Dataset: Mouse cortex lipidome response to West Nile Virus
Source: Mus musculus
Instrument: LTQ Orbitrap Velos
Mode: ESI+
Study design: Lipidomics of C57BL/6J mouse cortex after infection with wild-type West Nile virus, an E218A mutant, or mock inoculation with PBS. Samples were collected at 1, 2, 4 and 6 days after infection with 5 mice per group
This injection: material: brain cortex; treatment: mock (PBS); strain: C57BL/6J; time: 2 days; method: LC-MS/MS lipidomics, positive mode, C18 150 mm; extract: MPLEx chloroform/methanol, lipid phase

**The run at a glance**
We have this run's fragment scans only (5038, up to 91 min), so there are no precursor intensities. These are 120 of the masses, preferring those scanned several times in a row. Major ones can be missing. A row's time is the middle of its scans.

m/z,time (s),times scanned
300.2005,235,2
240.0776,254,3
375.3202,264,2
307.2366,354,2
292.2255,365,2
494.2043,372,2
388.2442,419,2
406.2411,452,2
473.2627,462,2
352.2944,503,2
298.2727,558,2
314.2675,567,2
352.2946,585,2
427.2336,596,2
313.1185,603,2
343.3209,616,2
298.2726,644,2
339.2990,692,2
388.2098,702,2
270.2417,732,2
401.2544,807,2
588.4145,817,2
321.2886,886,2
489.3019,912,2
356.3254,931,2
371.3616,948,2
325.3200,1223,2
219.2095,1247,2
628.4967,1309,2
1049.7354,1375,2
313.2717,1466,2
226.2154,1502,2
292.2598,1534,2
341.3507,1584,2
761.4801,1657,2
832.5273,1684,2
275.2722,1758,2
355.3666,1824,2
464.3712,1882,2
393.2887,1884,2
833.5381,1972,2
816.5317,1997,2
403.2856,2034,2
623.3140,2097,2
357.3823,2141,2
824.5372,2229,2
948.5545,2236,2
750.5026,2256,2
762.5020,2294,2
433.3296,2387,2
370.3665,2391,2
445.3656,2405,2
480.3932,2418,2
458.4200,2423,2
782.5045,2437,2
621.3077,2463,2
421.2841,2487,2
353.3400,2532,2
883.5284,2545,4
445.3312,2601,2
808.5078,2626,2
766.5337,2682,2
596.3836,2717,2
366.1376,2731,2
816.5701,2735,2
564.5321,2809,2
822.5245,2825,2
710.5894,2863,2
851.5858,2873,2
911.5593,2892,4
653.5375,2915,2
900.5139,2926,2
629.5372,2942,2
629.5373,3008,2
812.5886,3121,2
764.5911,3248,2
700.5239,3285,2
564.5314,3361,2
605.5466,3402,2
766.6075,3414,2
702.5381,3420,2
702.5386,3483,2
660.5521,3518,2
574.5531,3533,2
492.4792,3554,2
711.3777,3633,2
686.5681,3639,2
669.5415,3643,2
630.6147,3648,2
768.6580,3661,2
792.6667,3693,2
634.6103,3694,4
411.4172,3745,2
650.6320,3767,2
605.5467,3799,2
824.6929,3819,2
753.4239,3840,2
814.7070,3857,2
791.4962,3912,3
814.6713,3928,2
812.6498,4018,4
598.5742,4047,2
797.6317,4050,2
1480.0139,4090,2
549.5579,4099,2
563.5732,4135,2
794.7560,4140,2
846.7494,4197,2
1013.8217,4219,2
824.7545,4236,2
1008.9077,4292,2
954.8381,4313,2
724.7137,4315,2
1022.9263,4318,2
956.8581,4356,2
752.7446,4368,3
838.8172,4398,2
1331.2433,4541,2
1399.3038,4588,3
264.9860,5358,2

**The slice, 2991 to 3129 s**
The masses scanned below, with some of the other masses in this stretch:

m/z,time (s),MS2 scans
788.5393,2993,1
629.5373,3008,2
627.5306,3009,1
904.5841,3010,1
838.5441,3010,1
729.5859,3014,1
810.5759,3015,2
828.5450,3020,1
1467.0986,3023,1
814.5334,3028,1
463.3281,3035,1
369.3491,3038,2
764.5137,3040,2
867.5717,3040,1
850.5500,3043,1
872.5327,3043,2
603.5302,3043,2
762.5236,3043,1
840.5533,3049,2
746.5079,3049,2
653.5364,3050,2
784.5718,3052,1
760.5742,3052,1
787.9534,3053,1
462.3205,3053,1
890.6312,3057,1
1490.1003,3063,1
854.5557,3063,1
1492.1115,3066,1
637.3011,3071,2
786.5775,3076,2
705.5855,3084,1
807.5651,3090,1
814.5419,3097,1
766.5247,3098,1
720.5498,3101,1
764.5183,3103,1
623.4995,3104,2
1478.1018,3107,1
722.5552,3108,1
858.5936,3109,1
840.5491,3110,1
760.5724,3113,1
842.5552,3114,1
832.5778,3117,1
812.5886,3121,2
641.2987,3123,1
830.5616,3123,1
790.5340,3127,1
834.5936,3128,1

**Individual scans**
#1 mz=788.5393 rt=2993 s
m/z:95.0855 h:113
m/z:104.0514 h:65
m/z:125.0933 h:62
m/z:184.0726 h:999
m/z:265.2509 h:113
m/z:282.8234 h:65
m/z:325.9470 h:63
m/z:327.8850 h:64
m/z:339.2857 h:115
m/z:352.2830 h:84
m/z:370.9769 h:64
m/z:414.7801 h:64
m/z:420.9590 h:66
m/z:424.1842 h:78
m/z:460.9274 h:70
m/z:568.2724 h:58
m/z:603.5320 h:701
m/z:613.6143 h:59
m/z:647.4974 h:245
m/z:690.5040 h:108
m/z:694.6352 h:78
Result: Assigned ions: 690.5040 C37H73NO8P+, 647.4974 C36H72O7P+, 603.5320 C39H71O4+, 352.2830 C21H38NO3+, 265.2509 C18H33O+, 95.0855 C7H11+. Level 3: PS 36:2 | C42H78NO10P | [M+H]+.

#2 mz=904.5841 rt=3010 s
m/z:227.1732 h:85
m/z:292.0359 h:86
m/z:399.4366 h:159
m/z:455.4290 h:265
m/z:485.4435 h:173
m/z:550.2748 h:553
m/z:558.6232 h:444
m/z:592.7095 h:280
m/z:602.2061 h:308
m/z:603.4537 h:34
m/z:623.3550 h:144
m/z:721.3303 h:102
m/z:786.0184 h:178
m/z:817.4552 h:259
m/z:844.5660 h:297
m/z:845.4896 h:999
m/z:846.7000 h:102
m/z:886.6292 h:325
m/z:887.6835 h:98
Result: Tentative composition C47H87NO13P+. This ion alone may not settle the call. Much of the strong signal is not assigned to this ion.

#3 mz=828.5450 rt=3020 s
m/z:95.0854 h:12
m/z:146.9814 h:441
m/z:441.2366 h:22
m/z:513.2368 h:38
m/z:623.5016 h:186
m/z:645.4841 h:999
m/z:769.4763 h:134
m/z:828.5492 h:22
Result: Assigned product ions: 769.4763 C43H71NaO8P+, 146.9814 C2H5NaO4P+. Likely formula C46H80NO8P ([M+Na]+, ion C46H80NNaO8P+). Class: Glycerophospholipids.

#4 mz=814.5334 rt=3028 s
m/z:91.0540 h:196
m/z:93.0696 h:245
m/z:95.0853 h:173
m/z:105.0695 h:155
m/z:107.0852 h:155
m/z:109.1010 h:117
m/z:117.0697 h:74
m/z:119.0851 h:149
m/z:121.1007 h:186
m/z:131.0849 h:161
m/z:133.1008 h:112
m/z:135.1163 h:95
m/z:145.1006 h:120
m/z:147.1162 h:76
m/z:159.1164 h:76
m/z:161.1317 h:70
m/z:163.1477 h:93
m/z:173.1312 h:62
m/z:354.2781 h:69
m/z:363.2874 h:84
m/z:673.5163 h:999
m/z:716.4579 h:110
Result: Peaks explained: 121.1007 C9H13+, 93.0696 C7H9+, 91.0540 C7H7+. Composition C47H77NO8P+; not identified further.

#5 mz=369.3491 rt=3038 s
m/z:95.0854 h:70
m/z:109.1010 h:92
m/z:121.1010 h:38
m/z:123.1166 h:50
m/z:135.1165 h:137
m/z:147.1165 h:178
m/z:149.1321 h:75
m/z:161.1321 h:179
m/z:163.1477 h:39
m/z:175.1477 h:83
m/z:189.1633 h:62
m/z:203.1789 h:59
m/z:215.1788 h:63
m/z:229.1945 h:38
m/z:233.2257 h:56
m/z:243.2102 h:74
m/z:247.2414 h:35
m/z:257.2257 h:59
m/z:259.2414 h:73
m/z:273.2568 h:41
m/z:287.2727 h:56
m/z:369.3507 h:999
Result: Fragment formulas: 175.1477 C13H19+, 161.1321 C12H17+, 149.1321 C11H17+, 147.1165 C11H15+, 135.1165 C10H15+, 109.1010 C8H13+. Composition C27H45+; not identified further. Class: Steroids and steroid derivatives.

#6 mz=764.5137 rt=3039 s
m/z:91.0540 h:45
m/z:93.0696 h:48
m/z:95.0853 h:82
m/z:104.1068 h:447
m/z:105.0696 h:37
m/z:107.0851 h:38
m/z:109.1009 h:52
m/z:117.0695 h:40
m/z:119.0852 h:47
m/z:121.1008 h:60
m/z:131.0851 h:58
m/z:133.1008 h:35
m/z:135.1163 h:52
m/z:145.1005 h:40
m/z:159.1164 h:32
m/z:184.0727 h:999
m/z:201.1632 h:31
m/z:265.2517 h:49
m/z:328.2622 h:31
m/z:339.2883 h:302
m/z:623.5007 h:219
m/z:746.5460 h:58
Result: Assigned product ions: 184.0727 C5H15NO4P+, 104.1068 C5H14NO+. Composition C43H75NO8P+; not identified further. Class: Glycerophospholipids.

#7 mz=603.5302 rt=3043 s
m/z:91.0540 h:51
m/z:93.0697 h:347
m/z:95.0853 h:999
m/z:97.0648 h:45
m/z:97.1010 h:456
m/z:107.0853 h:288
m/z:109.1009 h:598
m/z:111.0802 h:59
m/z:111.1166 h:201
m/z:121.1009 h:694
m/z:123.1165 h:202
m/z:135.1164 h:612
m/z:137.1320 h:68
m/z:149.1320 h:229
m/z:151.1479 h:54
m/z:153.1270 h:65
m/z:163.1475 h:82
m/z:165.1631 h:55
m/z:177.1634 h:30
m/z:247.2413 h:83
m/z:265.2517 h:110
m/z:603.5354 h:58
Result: Assigned ions: 121.1009 C9H13+, 95.0853 C7H11+. Composition C39H71O4+; not identified further.

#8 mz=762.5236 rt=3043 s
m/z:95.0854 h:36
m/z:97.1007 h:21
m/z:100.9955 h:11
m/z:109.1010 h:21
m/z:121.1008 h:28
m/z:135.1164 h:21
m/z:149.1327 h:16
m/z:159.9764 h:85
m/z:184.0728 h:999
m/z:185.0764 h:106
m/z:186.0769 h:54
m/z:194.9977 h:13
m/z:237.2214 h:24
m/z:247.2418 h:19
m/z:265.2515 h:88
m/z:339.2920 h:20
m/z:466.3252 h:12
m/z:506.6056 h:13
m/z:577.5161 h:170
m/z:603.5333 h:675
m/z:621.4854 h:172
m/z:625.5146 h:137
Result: Peaks explained: 621.4854 C34H70O7P+, 603.5333 C39H71O4+, 184.0728 C5H15NO4P+. Likely formula C40H76NO10P ([M+H]+, ion C40H77NO10P+).

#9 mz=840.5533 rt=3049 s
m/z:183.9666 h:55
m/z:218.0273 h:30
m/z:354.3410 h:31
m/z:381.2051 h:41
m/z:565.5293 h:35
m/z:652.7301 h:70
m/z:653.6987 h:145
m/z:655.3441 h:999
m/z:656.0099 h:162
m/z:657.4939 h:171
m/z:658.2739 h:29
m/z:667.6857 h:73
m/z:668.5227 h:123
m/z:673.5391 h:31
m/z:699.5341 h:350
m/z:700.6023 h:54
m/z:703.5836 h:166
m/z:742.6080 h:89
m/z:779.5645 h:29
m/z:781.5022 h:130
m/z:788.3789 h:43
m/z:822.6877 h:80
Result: Fragments: 700.6023 C48H78NO2+, 699.5341 C47H71O4+, 381.2051 C24H29O4+. Fragments are those of a phosphatidylethanolamine. Mass fits PE 44:10, C49H78NO8P, as [M+H]+.

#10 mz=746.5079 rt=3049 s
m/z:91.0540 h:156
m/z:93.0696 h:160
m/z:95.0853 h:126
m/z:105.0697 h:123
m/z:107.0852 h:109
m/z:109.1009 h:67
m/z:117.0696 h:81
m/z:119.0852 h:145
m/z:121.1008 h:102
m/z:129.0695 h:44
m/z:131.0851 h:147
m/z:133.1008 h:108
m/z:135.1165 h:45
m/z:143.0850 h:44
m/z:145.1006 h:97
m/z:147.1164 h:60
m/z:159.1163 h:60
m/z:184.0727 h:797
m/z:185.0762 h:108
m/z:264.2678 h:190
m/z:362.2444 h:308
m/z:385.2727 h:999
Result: Peaks explained: 385.2727 C25H37O3+, 184.0727 C5H15NO4P+. Composition C43H73NO7P+; not identified further.

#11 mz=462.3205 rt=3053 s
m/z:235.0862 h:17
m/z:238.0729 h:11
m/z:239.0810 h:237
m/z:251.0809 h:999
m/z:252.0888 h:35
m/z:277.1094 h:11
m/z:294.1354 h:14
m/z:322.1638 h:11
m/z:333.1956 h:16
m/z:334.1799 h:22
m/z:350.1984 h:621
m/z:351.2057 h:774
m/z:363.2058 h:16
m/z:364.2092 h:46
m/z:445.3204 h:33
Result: Tentative formulas, best first: C24H48NO5S+ 0.27.

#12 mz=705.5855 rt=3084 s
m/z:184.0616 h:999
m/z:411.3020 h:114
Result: Tentative composition C39H82N2O6P+. A better scan would help confirm this.

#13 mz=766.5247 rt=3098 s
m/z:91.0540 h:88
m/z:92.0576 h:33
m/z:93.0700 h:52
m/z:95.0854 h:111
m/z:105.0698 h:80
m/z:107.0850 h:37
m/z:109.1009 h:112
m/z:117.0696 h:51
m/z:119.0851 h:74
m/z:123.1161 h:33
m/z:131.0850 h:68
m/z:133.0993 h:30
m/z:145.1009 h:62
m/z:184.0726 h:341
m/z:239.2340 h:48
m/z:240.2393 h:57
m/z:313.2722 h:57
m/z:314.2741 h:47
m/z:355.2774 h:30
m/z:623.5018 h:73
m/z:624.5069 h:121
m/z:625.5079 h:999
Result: Neutral losses: C2H8NO4P to 625.5079. Small ions: 119.0851 C9H11+, 109.1009 C8H13+, 105.0698 C8H9+, 95.0854 C7H11+, 91.0540 C7H7+.

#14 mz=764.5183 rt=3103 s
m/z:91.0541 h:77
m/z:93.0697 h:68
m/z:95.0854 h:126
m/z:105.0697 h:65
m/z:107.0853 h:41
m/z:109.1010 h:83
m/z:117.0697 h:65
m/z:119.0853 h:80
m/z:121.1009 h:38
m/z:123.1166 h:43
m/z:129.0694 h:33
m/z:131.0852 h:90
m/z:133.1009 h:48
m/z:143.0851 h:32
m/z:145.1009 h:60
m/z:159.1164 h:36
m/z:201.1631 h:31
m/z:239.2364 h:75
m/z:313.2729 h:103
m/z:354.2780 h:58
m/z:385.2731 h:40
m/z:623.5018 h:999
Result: Assigned ions: 313.2729 C19H37O3+, 131.0852 C10H11+, 109.1010 C8H13+, 95.0854 C7H11+. Lipid: PE 38:6 (C43H74NO8P, [M+H]+). Only the total of carbons and double bonds is known.

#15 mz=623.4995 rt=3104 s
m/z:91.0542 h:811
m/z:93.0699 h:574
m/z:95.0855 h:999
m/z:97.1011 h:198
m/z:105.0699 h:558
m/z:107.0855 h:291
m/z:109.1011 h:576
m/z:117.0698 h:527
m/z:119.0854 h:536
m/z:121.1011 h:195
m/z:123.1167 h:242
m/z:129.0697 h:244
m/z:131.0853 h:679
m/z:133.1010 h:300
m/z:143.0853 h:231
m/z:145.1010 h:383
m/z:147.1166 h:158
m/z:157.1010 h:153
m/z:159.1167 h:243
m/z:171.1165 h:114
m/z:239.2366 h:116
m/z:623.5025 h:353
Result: Fragment formulas: 131.0853 C10H11+, 109.1011 C8H13+, 95.0855 C7H11+, 91.0542 C7H7+. Composition C41H67O4+; not identified further. Class: Glycerolipids.

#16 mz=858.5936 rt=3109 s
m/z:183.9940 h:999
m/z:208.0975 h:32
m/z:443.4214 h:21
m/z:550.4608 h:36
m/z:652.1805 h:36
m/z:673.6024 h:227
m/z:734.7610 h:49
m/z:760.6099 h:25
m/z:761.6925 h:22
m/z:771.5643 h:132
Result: A weak lead: PC 42:8, C50H84NO8P, [M+H]+. A better scan would help confirm this.

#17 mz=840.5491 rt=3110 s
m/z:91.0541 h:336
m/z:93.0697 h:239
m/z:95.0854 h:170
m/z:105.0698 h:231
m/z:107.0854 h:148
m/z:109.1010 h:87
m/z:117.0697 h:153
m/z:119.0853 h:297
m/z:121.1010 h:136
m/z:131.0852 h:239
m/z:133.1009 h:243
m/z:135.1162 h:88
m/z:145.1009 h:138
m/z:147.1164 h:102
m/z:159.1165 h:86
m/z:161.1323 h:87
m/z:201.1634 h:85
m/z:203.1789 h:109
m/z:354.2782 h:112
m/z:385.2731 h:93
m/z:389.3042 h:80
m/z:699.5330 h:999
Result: Lipid: PE 44:10 (C49H78NO8P, [M+H]+). Sum composition; the individual chains are not resolved.

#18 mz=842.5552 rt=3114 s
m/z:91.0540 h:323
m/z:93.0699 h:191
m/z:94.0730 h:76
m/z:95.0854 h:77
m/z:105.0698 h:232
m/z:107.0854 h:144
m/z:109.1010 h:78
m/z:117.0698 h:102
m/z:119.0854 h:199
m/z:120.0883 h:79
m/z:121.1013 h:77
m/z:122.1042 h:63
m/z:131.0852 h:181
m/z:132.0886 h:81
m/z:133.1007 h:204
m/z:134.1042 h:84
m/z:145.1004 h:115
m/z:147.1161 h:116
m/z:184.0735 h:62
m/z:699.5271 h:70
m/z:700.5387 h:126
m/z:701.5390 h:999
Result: Tentative composition C49H79NO8P+. Class: Glycerophospholipids. What was isolated is the M+2 isotope of that ion.

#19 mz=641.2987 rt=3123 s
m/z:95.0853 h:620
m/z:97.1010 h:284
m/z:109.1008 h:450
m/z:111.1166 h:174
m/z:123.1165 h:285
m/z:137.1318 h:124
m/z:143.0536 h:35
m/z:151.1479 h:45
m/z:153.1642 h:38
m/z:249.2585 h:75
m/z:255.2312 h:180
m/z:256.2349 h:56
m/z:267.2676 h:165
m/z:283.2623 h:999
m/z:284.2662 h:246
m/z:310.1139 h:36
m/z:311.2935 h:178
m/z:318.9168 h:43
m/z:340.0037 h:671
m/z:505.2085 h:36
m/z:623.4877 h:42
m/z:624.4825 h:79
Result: Small ions: 123.1165 C9H15+, 111.1166 C8H15+, 109.1008 C8H13+, 97.1010 C7H13+, 95.0853 C7H11+.

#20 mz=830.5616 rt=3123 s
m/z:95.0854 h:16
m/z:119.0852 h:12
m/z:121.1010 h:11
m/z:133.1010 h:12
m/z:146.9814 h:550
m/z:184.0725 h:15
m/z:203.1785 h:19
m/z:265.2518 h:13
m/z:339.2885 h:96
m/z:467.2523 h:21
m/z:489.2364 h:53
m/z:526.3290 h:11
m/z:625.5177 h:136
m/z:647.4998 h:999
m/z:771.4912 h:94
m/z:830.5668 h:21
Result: Assigned ions: 339.2885 C21H39O3+, 146.9814 C2H5NaO4P+. Likely formula C46H82NO8P ([M+Na]+, ion C46H82NNaO8P+).

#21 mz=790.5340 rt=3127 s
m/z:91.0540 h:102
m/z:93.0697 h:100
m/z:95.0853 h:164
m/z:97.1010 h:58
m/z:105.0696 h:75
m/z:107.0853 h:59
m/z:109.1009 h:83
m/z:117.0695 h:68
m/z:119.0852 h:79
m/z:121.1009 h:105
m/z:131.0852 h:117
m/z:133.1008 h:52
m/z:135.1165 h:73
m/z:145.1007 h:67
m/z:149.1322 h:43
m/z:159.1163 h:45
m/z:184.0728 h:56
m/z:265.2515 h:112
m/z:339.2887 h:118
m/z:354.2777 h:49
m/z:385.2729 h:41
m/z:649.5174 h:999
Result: Composition C45H77NO8P+; not identified further.

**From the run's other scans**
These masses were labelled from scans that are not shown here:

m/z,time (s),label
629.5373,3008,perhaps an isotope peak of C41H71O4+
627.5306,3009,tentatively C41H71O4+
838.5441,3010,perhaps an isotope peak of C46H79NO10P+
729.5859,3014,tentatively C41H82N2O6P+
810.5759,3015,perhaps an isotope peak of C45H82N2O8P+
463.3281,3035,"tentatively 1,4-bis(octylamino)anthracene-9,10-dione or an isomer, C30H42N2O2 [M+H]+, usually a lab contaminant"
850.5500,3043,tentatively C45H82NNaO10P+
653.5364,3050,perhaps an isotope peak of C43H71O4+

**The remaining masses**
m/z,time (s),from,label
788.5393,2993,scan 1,"PS 36:2, C42H78NO10P [M+H]+"
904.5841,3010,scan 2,tentatively C47H87NO13P+ (the spectrum may be mixed)
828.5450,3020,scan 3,probably C46H80NO8P [M+Na]+
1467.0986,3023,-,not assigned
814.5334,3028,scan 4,C47H77NO8P+
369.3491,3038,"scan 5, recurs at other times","C27H45+ (perhaps background, or a peak's tail)"
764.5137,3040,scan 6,C43H75NO8P+
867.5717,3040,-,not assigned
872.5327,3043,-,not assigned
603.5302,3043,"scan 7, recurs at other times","C39H71O4+ (perhaps background, or a peak's tail)"
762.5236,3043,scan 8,probably C40H76NO10P [M+H]+
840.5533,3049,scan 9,"PE 44:10, C49H78NO8P [M+H]+"
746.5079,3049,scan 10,C43H73NO7P+
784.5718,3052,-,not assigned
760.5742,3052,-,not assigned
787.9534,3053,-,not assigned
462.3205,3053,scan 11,not assigned
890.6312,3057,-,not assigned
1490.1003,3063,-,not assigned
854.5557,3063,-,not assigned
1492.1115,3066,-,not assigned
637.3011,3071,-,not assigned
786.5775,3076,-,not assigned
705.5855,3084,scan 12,tentatively C39H82N2O6P+
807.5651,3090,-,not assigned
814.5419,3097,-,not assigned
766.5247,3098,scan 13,not assigned
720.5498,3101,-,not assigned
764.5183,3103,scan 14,"PE 38:6, C43H74NO8P [M+H]+"
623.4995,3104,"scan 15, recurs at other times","C41H67O4+ (perhaps background, or a peak's tail)"
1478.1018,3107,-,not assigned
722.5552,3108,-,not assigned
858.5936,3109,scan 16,"tentatively PC 42:8, C50H84NO8P [M+H]+"
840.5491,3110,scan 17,"PE 44:10, C49H78NO8P [M+H]+"
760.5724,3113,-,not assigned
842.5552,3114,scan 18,perhaps an isotope peak of C49H79NO8P+
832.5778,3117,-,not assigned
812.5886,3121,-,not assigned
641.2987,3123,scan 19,not assigned
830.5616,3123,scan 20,probably C46H82NO8P [M+Na]+
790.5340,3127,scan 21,C45H77NO8P+
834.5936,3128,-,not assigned